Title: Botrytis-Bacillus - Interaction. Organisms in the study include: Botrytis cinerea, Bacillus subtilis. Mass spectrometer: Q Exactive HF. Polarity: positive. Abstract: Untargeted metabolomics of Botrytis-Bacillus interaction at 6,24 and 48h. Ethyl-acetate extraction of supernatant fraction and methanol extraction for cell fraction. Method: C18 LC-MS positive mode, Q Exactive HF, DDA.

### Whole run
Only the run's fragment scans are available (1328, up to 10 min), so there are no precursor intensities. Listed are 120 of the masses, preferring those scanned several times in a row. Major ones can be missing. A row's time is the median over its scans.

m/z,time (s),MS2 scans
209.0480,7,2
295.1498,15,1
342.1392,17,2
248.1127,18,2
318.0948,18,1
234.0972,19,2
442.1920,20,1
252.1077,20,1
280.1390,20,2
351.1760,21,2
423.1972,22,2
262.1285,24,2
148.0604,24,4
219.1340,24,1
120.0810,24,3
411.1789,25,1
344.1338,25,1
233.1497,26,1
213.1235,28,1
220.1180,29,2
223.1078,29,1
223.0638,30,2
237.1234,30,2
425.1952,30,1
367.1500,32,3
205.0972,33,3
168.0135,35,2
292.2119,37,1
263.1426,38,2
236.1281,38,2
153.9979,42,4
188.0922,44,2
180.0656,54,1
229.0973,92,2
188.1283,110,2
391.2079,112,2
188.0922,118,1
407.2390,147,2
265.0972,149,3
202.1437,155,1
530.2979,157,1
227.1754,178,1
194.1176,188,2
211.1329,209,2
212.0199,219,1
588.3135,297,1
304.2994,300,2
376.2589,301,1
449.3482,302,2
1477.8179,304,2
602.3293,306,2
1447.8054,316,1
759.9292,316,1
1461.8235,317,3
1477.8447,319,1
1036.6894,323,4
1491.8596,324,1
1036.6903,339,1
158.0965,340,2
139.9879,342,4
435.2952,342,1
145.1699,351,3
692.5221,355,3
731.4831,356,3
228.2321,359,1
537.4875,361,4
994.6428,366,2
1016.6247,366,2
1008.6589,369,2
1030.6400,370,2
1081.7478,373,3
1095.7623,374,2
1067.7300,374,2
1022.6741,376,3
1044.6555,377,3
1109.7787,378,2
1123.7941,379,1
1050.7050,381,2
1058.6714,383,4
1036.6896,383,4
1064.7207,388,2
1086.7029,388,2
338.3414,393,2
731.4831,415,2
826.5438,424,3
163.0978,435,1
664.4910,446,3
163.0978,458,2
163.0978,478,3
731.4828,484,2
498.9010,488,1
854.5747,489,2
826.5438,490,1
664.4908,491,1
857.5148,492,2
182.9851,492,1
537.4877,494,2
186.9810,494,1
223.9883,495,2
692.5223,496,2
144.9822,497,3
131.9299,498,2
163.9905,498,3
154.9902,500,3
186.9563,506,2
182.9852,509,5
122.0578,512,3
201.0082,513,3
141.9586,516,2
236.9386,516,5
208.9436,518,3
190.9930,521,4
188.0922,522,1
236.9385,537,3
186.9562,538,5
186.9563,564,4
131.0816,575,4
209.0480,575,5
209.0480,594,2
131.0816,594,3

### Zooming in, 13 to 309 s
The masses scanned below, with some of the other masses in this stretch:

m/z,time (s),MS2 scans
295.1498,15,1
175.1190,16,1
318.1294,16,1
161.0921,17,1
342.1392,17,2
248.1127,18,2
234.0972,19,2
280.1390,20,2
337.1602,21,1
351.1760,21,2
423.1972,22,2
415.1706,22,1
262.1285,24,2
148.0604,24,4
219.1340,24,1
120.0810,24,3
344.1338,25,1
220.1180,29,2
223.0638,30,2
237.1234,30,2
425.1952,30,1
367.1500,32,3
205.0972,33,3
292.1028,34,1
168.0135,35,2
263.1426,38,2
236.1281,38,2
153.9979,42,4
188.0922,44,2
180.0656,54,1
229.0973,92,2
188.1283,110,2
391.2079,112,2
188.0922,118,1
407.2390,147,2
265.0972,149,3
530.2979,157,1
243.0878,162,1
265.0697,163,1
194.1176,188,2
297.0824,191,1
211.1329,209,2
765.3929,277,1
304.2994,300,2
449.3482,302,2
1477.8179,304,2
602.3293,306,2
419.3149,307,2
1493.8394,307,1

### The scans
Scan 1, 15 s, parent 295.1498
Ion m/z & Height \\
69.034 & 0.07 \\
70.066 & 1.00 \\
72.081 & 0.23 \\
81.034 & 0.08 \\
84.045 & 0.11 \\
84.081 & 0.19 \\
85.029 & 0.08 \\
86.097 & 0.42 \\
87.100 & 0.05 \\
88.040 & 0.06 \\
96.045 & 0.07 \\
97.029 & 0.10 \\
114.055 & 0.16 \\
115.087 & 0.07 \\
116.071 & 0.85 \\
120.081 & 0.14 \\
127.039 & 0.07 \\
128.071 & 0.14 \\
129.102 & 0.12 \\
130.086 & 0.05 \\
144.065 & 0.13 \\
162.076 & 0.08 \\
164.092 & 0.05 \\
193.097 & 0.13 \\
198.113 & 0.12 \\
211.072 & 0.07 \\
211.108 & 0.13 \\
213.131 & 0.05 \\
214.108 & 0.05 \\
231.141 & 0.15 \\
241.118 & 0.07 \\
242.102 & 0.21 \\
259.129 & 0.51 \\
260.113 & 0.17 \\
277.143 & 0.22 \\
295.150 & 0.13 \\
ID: C11H23N2O7+; most likely C11H22N2O7 as [M+H]+. No structure assigned. This scan alone may not settle the call. Confidence 0.87.
Possible structures for C11H22N2O7 [M+H]+ (probability):
  NC(CCCNCC(=O)C(O)C(O)C(O)CO)C(=O)O (in silico) (0.09)
  NCCCC(NCC(=O)C(O)C(O)C(O)CO)C(=O)O (0.05)
  something else (0.86)
Fragment ions:
  m/z 295.150 C11H23N2O7+ precursor
  m/z 260.113 C11H18NO6+ loss of H2O + NH3
  m/z 259.129 C11H19N2O5+ loss of 2 H2O
  m/z 242.102 C11H16NO5+ loss of 2 H2O + NH3
  m/z 241.118 C11H17N2O4+ loss of 3 H2O
  m/z 214.108 C10H16NO4+
  m/z 211.108 C10H15N2O3+
  m/z 211.072 C9H11N2O4+
  m/z 198.113 C10H16NO3+
  m/z 193.097 C10H13N2O2+
  m/z 164.092 C6H14NO4+
  m/z 162.076 C6H12NO4+
  m/z 144.065 C6H10NO3+
  m/z 130.086 C6H12NO2+
  m/z 129.102 C6H13N2O+
  m/z 128.071 C6H10NO2+
  m/z 127.039 C6H7O3+
  m/z 120.081 C8H10N+
  m/z 116.071 C5H10NO2+
  m/z 115.087 C5H11N2O+
  m/z 114.055 C5H8NO2+
  m/z 97.029 C5H5O2+
  m/z 96.045 C5H6NO+
  m/z 88.040 C3H6NO2+
  m/z 86.097 C5H12N+
  m/z 85.029 C4H5O2+
  m/z 84.081 C5H10N+
  m/z 84.045 C4H6NO+
  m/z 81.034 C5H5O+
  m/z 72.081 C4H10N+
  m/z 70.066 C4H8N+
  m/z 69.034 C4H5O+

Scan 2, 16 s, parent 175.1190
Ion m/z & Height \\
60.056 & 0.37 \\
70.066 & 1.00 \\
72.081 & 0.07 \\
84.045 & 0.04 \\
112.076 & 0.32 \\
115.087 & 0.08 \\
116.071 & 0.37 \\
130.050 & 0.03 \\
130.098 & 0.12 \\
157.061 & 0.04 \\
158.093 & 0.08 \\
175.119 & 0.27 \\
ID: [M+H]+ of C6H14N4O2, probably Arginine, NC(N)=NCCCC(N)C(=O)O. Confidence 0.88. Likely class: Carboxylic acids and derivatives.
Possible structures for C6H14N4O2 [M+H]+ (probability):
  Arginine, NC(N)=NCCCC(N)C(=O)O (0.88)
  something else (0.12)
Fragment ions:
  m/z 175.119 C6H15N4O2+ precursor
  m/z 158.093 C6H12N3O2+ loss of NH3
  m/z 130.098 C5H12N3O+ loss of CH3NO
  m/z 116.071 C5H10NO2+ loss of CH5N3
  m/z 115.087 C5H11N2O+ loss of CH4N2O
  m/z 84.045 C4H6NO+ loss of C2H9N3O
  m/z 72.081 C4H10N+
  m/z 70.066 C4H8N+

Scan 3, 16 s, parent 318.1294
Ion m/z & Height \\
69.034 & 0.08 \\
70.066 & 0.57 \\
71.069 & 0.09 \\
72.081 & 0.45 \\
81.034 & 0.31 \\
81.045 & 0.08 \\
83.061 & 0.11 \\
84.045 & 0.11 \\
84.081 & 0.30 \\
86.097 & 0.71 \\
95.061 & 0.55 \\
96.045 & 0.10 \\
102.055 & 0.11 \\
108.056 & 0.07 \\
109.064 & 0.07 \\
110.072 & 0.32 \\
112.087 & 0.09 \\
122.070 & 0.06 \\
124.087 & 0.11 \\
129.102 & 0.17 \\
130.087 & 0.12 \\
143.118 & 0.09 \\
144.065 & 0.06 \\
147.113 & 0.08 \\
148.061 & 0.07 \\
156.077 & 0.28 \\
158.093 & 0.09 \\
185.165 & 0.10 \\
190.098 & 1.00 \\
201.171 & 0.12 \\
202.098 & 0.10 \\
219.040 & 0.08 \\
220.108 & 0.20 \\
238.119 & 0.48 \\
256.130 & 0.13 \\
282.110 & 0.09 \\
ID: C12H20N3O7+; most likely C12H19N3O7 as [M+H]+. No structure assigned. Confidence 0.87.
Possible structures for C12H19N3O7 [M+H]+ (probability):
  <small>D</small>-Fructose-<small>L</small>-histidine, O=C(O)C(Cc1cnc[nH]1)NCC(=O)C(O)C(O)C(O)CO (0.15)
  N-(1-Deoxy-1-fructosyl)histidine, O=C(O)C(Cc1c[nH]cn1)NCC1(O)OC(CO)C(O)C1O (0.06)
  NC(Cc1cnc[nH]1)C(=O)C(=O)C(O)C(O)C(O)C(O)CO (0.03)
  something else (0.76)
Fragment ions:
  m/z 282.110 C12H16N3O5+ loss of 2 H2O
  m/z 256.130 C11H18N3O4+ loss of CH2O3
  m/z 238.119 C11H16N3O3+ loss of CH4O4
  m/z 220.108 C11H14N3O2+
  m/z 219.040 C10H7N2O4+
  m/z 202.098 C11H12N3O+
  m/z 190.098 C10H12N3O+
  m/z 158.093 C6H12N3O2+
  m/z 156.077 C6H10N3O2+
  m/z 148.061 C5H10NO4+
  m/z 147.113 C6H15N2O2+
  m/z 144.065 C6H10NO3+
  m/z 143.118 C7H15N2O+
  m/z 130.087 C6H12NO2+
  m/z 129.102 C6H13N2O+
  m/z 124.087 C6H10N3+
  m/z 112.087 C5H10N3+
  m/z 110.072 C5H8N3+
  m/z 108.056 C5H6N3+
  m/z 102.055 C4H8NO2+
  m/z 96.045 C5H6NO+
  m/z 95.061 C5H7N2+
  m/z 86.097 C5H12N+
  m/z 84.081 C5H10N+
  m/z 84.045 C4H6NO+
  m/z 83.061 C4H7N2+
  m/z 81.045 C4H5N2+
  m/z 81.034 C5H5O+
  m/z 72.081 C4H10N+
  m/z 70.066 C4H8N+
  m/z 69.034 C4H5O+

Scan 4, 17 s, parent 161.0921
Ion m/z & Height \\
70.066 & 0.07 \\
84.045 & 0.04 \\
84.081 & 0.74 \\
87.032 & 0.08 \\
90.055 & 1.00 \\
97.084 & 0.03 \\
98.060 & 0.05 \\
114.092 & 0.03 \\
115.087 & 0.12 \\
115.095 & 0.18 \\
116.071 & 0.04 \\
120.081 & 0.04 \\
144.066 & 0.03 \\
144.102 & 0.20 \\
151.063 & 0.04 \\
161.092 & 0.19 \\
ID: [M+H]+ of C6H12N2O3; a weak lead is alanyl-L-alanine, CC(N)C(=O)NC(C)C(=O)O or something close to it. Confidence 0.60. Likely class: Carboxylic acids and derivatives.
Fragment ions:
  m/z 161.092 C6H13N2O3+ precursor
  m/z 115.087 C5H11N2O+ loss of CH2O2
  m/z 98.060 C5H8NO+ loss of CH5NO2
  m/z 90.055 C3H8NO2+ loss of C3H5NO
  m/z 84.081 C5H10N+ loss of CH3NO3
  m/z 70.066 C4H8N+ loss of C2H5NO3

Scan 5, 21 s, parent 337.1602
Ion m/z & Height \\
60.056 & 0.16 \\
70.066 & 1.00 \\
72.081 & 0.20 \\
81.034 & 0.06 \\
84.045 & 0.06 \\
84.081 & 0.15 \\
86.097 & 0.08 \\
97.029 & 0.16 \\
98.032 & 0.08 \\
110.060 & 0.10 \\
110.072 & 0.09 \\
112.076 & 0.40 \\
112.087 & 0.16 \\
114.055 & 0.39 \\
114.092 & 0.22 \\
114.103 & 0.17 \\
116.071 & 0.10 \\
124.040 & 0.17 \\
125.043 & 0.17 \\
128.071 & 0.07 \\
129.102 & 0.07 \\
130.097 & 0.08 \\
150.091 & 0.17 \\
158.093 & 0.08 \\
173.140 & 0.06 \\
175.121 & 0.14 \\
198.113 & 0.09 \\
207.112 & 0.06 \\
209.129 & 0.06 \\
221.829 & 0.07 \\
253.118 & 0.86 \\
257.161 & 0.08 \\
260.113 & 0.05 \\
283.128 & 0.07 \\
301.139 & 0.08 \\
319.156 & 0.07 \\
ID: C13H25N2O8+; most likely C13H24N2O8 as [M+H]+. No structure assigned. Confidence 0.87.
Possible structures for C13H24N2O8 [M+H]+ (probability):
  CC(=O)NC(CCCNCC(=O)C(O)C(O)C(O)CO)C(=O)O (in silico) (0.17)
  something else (0.83)
Fragment ions:
  m/z 301.139 C13H21N2O6+ loss of 2 H2O
  m/z 260.113 C11H18NO6+ loss of C2H7NO2
  m/z 253.118 C12H17N2O4+
  m/z 209.129 C11H17N2O2+
  m/z 198.113 C10H16NO3+
  m/z 150.091 C9H12NO+
  m/z 129.102 C6H13N2O+
  m/z 128.071 C6H10NO2+
  m/z 124.040 C6H6NO2+
  m/z 116.071 C5H10NO2+
  m/z 114.092 C6H12NO+
  m/z 114.055 C5H8NO2+
  m/z 112.076 C6H10NO+
  m/z 110.060 C6H8NO+
  m/z 97.029 C5H5O2+
  m/z 86.097 C5H12N+
  m/z 84.081 C5H10N+
  m/z 84.045 C4H6NO+
  m/z 81.034 C5H5O+
  m/z 72.081 C4H10N+
  m/z 70.066 C4H8N+

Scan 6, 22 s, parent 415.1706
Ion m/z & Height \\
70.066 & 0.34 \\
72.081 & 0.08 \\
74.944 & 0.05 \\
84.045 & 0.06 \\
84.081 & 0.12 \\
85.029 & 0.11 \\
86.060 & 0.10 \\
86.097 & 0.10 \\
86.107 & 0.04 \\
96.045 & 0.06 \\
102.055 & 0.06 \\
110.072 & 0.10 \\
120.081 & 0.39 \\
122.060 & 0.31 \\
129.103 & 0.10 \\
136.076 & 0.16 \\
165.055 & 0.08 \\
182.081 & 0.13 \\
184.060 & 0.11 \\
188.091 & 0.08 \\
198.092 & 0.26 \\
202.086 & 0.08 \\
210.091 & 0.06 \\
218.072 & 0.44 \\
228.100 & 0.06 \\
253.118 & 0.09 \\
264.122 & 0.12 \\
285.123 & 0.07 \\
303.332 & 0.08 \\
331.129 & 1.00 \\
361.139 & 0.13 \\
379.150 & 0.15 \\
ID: Precursor loses 2 H2O to 379.150, 3 H2O to 361.139. Small ions: 136.076 C8H10NO+, 129.103 C6H13N2O+, 122.060 C7H8NO+, 120.081 C8H10N+, 102.055 C4H8NO2+, 96.045 C5H6NO+, 86.097 C5H12N+, 86.060 C4H8NO+, 85.029 C4H5O2+, 84.081 C5H10N+, 84.045 C4H6NO+, 72.081 C4H10N+, 70.066 C4H8N+.

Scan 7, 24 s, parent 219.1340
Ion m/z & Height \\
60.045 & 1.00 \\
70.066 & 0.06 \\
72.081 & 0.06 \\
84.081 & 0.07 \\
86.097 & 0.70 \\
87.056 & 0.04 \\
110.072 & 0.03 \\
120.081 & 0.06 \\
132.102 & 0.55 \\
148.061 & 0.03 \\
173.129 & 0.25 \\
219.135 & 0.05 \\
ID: C9H19N2O4+; most likely C9H18N2O4 as [M+H]+. No structure assigned. Confidence 0.99.
Fragment ions:
  m/z 219.135 C9H19N2O4+ precursor
  m/z 173.129 C8H17N2O2+ loss of CH2O2
  m/z 132.102 C6H14NO2+ loss of C3H5NO2
  m/z 120.081 C8H10N+
  m/z 86.097 C5H12N+
  m/z 84.081 C5H10N+
  m/z 72.081 C4H10N+
  m/z 70.066 C4H8N+
  m/z 60.045 C2H6NO+

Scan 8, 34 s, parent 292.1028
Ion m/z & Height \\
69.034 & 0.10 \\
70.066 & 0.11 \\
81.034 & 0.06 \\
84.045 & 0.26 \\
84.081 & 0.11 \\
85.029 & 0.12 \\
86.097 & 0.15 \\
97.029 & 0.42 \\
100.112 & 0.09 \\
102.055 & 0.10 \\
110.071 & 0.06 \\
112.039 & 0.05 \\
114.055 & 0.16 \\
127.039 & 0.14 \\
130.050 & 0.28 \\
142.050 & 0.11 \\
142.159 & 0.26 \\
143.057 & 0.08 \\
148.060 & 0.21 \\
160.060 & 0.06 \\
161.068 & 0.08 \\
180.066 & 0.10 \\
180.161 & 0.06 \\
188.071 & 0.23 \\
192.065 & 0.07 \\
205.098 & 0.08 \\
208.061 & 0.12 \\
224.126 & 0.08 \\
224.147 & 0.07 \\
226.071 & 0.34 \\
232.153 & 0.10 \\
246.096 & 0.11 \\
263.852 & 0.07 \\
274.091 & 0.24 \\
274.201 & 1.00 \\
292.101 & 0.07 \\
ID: The ion is C11H18NO8+. Confidence 0.96.
Fragment ions:
  m/z 292.101 C11H18NO8+ precursor
  m/z 226.071 C10H12NO5+
  m/z 208.061 C10H10NO4+
  m/z 192.065 C10H10NO3+
  m/z 180.066 C9H10NO3+
  m/z 160.060 C6H10NO4+
  m/z 148.060 C5H10NO4+
  m/z 142.050 C6H8NO3+
  m/z 130.050 C5H8NO3+
  m/z 127.039 C6H7O3+
  m/z 114.055 C5H8NO2+
  m/z 112.039 C5H6NO2+
  m/z 102.055 C4H8NO2+
  m/z 100.112 C6H14N+
  m/z 97.029 C5H5O2+
  m/z 86.097 C5H12N+
  m/z 85.029 C4H5O2+
  m/z 84.081 C5H10N+
  m/z 84.045 C4H6NO+
  m/z 81.034 C5H5O+
  m/z 70.066 C4H8N+
  m/z 69.034 C4H5O+

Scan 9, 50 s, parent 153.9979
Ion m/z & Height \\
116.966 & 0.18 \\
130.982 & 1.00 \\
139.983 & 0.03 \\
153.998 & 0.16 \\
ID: Likely inorganic or metal-containing ion. Confidence 0.80.

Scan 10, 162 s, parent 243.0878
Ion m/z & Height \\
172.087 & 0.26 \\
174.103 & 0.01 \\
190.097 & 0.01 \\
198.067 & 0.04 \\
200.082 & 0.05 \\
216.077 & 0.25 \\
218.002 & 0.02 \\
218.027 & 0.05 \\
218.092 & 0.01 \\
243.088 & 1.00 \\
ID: Level 2: lumichrome | C12H10N4O2 | [M+H]+ | n1c(O)nc(O)c2nc3cc(C)c(C)cc3nc12. Belongs to Organoheterocyclic compounds > Pteridines and derivatives.
Fragment ions:
  m/z 243.088 C12H11N4O2+ precursor
  m/z 216.077 C11H10N3O2+ loss of HCN
  m/z 200.082 C11H10N3O+ loss of HNCO
  m/z 198.067 C11H8N3O+ loss of CH3NO
  m/z 172.087 C10H10N3+ loss of C2HNO2

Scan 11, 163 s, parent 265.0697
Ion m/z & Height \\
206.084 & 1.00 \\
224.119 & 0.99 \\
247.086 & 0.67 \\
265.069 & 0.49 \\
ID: Elutes with scan 10, and together they fit one molecule, C12H10N4O2, as [M+H]+ there and [M+Na]+ here. That would make the ion C12H10N4NaO2+.

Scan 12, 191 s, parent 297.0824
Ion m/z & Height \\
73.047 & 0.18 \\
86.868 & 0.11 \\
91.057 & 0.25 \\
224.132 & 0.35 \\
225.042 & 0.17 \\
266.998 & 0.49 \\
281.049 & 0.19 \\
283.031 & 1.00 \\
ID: Likely iron adduct ion: FeC10H25O4S+. Confidence 0.68.

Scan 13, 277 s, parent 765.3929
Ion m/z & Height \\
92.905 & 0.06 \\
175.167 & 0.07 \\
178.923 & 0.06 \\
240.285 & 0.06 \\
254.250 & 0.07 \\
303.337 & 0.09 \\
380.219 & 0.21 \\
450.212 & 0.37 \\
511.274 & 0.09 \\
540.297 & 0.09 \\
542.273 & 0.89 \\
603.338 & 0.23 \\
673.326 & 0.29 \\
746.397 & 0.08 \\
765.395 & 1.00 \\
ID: [M+Na]+ of C40H58N2O11; a weak lead is CC(C=CC=CC=CCNC(=O)C(CC(C)C)OC1OC(CO)C(O)C(O)C1O)=CC=CC=C(C)C(O)CC(=O)NC(C)=CC=CC=CC(C)C(=O)O or something close to it. Confidence 0.51. Likely class: Fatty Acyls.
Fragment ions:
  m/z 765.395 C40H58N2NaO11+ precursor
  m/z 603.338 C31H50NNaO9+•
  m/z 542.273 C28H41NNaO8+
  m/z 540.297 C31H42NO7+
  m/z 450.212 C23H32NO8+
  m/z 380.219 C22H31NNaO3+

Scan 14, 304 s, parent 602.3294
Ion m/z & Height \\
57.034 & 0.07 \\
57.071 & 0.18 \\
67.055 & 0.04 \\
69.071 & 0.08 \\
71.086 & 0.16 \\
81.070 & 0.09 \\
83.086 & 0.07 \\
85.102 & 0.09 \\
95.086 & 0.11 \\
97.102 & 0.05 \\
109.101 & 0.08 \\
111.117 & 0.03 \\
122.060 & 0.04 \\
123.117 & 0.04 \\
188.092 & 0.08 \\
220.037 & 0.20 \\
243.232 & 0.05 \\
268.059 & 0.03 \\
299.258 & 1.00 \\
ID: Ranked ion formulas (unconfirmed): C26H53NO12P+ 0.26; C31H49NNaO9+ 0.08. Small ions: 109.101 C8H13+, 95.086 C7H11+, 85.102 C6H13+, 83.086 C6H11+, 81.070 C6H9+, 71.086 C5H11+.

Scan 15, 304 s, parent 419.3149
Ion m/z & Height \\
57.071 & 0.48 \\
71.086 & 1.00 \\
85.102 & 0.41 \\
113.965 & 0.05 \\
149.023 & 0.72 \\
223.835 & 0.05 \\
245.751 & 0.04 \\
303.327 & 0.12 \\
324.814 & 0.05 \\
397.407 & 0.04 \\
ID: C26H43O4+; most likely C26H42O4 as [M+H]+. No structure assigned. Confidence 0.97. Likely class: Benzene and substituted derivatives.
Fragment ions:
  m/z 149.023 C8H5O3+
  m/z 85.102 C6H13+
  m/z 71.086 C5H11+
  m/z 57.071 C4H9+

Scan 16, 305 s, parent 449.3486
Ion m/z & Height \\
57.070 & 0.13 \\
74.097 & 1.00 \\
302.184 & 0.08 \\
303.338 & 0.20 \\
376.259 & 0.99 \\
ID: Ranked ion formulas (unconfirmed): C25H45N4O3+ 0.55. The first would be C25H44N4O3 as [M+H]+. If C25H45N4O3+: assigned ions: 376.259 C21H34N3O3+, 74.097 C4H12N+, 57.070 C4H9+.

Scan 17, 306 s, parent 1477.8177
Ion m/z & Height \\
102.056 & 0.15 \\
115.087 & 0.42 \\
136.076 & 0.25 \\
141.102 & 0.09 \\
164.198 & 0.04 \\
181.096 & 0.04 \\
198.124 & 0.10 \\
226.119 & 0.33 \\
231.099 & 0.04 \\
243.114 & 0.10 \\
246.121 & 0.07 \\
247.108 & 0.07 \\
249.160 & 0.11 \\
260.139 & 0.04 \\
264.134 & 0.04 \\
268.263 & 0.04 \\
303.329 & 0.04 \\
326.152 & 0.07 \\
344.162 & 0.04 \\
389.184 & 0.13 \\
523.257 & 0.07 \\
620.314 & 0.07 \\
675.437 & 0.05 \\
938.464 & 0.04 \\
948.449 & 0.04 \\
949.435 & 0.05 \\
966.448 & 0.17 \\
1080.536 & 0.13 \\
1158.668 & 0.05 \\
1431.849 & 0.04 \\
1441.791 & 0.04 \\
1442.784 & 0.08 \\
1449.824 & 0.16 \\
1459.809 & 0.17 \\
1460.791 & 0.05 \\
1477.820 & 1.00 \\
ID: C73H113N12O20+; most likely C73H112N12O20 as [M+H]+. No structure assigned. Confidence 0.97. Likely class: Peptidomimetics.
Possible structures for C73H112N12O20 [M+H]+ (probability):
  CCC(C)CCCCCCCCCCC(O)CC(=O)NC(CCC(=O)O)C(=O)NC(CCCN)C(=O)NC1Cc2ccc(cc2)OC(=O)C(C(C)CC)NC(=O)C(Cc2ccc(O)cc2)NC(=O)C(CCC(N)=O)NC(=O)C2CCCN2C(=O)C(C)NC(=O)C(CCC(=O)O)NC(=O)C(C(C)O)NC1=O (0.18)
  CCCCCCCCCCCCCCC(O)CC(=O)NC(CCC(=O)O)C(=O)NC(CCCN)C(=O)NC1Cc2ccc(cc2)OC(=O)C(C(C)CC)NC(=O)C(Cc2ccc(O)cc2)NC(=O)C(CCC(N)=O)NC(=O)C2CCCN2C(=O)C(C)NC(=O)C(CCC(=O)O)NC(=O)C(C(C)O)NC1=O (0.07)
  CCCCCCCCCCCC(C)CCC(O)C(=O)NC(CCC(=O)O)C(=O)NC(CCCN)C(=O)NC1Cc2ccc(cc2)OC(=O)C(C(C)CC)NC(=O)C(Cc2ccc(O)cc2)NC(=O)C(CCC(N)=O)NC(=O)C2CCCN2C(=O)C(C)NC(=O)C(CCC(=O)O)NC(=O)C(C(C)O)NC1=O (0.04)
  CCC(C)C1NC(=O)C(Cc2ccc(O)cc2)NC(=O)C(CCC(N)=O)NC(=O)C2CCCN2C(=O)C(C)NC(=O)C(CCC(=O)O)NC(=O)C(C(C)O)NC(=O)C(NC(=O)C(CCCN)NC(=O)C(CCC(=O)O)NC(=O)CC(O)CCCCCCCCCCCC(C)C)Cc2ccc(cc2)OC1=O (in silico) (0.03)
  SNA-60-367-4, CCC1NC(=O)C(CCC(=O)O)NC(=O)C(C(C)O)NC(=O)C(NC(=O)C(CCCN)NC(=O)C(CCC(=O)O)NC(=O)CC(O)CCCCCCCCCCC(C)C)Cc2ccc(cc2)OC(=O)C(C(C)CC)NC(=O)C(Cc2ccc(O)cc2)NC(=O)C(CCC(N)=O)NC(=O)C2CCCN2C1=O (0.03)
  something else (0.65)
Fragment ions:
  m/z 1477.820 C73H113N12O20+ precursor
  m/z 1460.791 C73H110N11O20+ loss of NH3
  m/z 1459.809 C73H111N12O19+ loss of H2O
  m/z 1449.824 C72H113N12O19+ loss of CO
  m/z 1442.784 C73H108N11O19+ loss of H2O + NH3
  m/z 389.184 C20H21N8O+
  m/z 344.162 C19H18N7+
  m/z 326.152 C20H22O4+•
  m/z 268.263 C17H34NO+
  m/z 264.134 C13H18N3O3+
  m/z 260.139 C14H18N3O2+
  m/z 249.160 C14H21N2O2+
  m/z 247.108 C13H15N2O3+
  m/z 246.121 C9H12N9+
  m/z 243.114 C14H15N2O2+
  m/z 231.099 C10H11N6O+
  m/z 226.119 C10H16N3O3+
  m/z 198.124 C9H16N3O2+
  m/z 141.102 C7H13N2O+
  m/z 136.076 C8H10NO+
  m/z 115.087 C5H11N2O+
  m/z 102.056 C4H8NO2+

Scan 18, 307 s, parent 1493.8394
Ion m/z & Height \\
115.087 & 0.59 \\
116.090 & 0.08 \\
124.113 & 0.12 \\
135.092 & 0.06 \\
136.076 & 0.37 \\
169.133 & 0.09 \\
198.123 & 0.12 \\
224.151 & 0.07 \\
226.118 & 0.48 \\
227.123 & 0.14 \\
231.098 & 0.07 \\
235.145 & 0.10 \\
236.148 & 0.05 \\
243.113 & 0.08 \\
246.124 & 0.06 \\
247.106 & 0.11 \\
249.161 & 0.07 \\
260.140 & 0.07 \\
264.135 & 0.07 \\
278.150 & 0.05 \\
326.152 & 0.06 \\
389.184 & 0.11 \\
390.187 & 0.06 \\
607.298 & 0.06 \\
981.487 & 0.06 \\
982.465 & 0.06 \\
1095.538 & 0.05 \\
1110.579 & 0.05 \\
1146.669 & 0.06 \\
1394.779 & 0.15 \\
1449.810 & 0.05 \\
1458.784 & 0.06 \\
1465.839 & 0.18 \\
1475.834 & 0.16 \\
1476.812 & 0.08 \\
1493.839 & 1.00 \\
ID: [M+H]+ of C74H114N12O20; a weak lead is CCCCCCCCCCCCCCCC(O)CC(=O)NC(CCC(=O)O)C(=O)NC(CCCN)C(=O)NC1Cc2ccc(cc2)OC(=O)C(C(C)CC)NC(=O)C(Cc2ccc(O)cc2)NC(=O)C(CCC(N)=O)NC(=O)C2CCCN2C(=O)C(C)NC(=O)C(CCC(=O)O)NC(=O)C(C(C)O)NC1=O or something close to it. Confidence 0.51. Likely class: Peptidomimetics. What was isolated is the M+2 isotope of that ion.

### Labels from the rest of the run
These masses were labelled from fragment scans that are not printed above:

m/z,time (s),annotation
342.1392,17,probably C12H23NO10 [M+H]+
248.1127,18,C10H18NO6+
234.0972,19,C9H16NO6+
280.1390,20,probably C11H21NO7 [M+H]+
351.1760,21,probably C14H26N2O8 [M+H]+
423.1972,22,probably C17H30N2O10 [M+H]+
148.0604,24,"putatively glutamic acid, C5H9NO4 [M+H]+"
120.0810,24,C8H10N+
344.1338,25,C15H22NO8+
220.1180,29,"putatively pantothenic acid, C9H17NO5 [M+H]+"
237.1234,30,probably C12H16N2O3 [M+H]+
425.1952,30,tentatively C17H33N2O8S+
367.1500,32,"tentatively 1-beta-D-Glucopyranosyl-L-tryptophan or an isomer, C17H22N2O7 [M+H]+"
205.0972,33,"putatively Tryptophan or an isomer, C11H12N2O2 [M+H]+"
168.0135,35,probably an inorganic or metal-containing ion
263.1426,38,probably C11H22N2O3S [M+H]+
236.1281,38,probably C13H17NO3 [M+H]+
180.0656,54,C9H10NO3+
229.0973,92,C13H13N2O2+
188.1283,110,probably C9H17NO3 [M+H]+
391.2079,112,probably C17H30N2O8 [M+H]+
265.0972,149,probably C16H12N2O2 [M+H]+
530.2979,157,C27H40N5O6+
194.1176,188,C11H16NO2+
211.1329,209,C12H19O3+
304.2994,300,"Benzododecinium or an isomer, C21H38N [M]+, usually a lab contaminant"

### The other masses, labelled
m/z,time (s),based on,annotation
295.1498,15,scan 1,probably C11H22N2O7 [M+H]+
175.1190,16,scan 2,"likely Arginine, C6H14N4O2 [M+H]+"
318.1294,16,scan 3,probably C12H19N3O7 [M+H]+
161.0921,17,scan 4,"tentatively alanyl-L-alanine or an isomer, C6H12N2O3 [M+H]+"
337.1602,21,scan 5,probably C13H24N2O8 [M+H]+
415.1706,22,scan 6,unknown
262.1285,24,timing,probably [M+H-H2O]+ of the molecule that gives 280.1390 (C11H21NO7)
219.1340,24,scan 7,probably C9H18N2O4 [M+H]+
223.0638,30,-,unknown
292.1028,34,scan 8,C11H18NO8+
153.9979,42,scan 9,probably an inorganic or metal-containing ion
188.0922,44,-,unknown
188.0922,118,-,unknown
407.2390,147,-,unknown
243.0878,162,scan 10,"putatively lumichrome, C12H10N4O2 [M+H]+"
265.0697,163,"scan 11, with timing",probably [M+Na]+ of the molecule that gives 243.0878 (putatively lumichrome)
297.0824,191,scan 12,probably an iron adduct ion
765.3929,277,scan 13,"tentatively CC(C=CC=CC=CCNC(=O)C(CC(C)C)OC1OC(CO)C(O)C(O)C1O)=CC=CC=C(C)C(O)CC(=O)NC(C)=CC=CC=CC(C)C(=O)O or an isomer, C40H58N2O11 [M+Na]+"
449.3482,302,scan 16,unknown
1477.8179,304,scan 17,probably C73H112N12O20 [M+H]+
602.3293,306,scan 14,unknown
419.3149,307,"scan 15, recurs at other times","probably C26H42O4 [M+H]+ (perhaps background, or a peak's tail)"
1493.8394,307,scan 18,perhaps an isotope peak of C74H115N12O20+

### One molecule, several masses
- At 20 s, 2 masses probably come from one molecule, C11H21NO7: 280.1390 [M+H]+ and 262.1285 [M+H-H2O]+.
- At 162 s, 2 masses probably come from one molecule, putatively lumichrome (C12H10N4O2): 243.0878 [M+H]+ and 265.0697 [M+Na]+.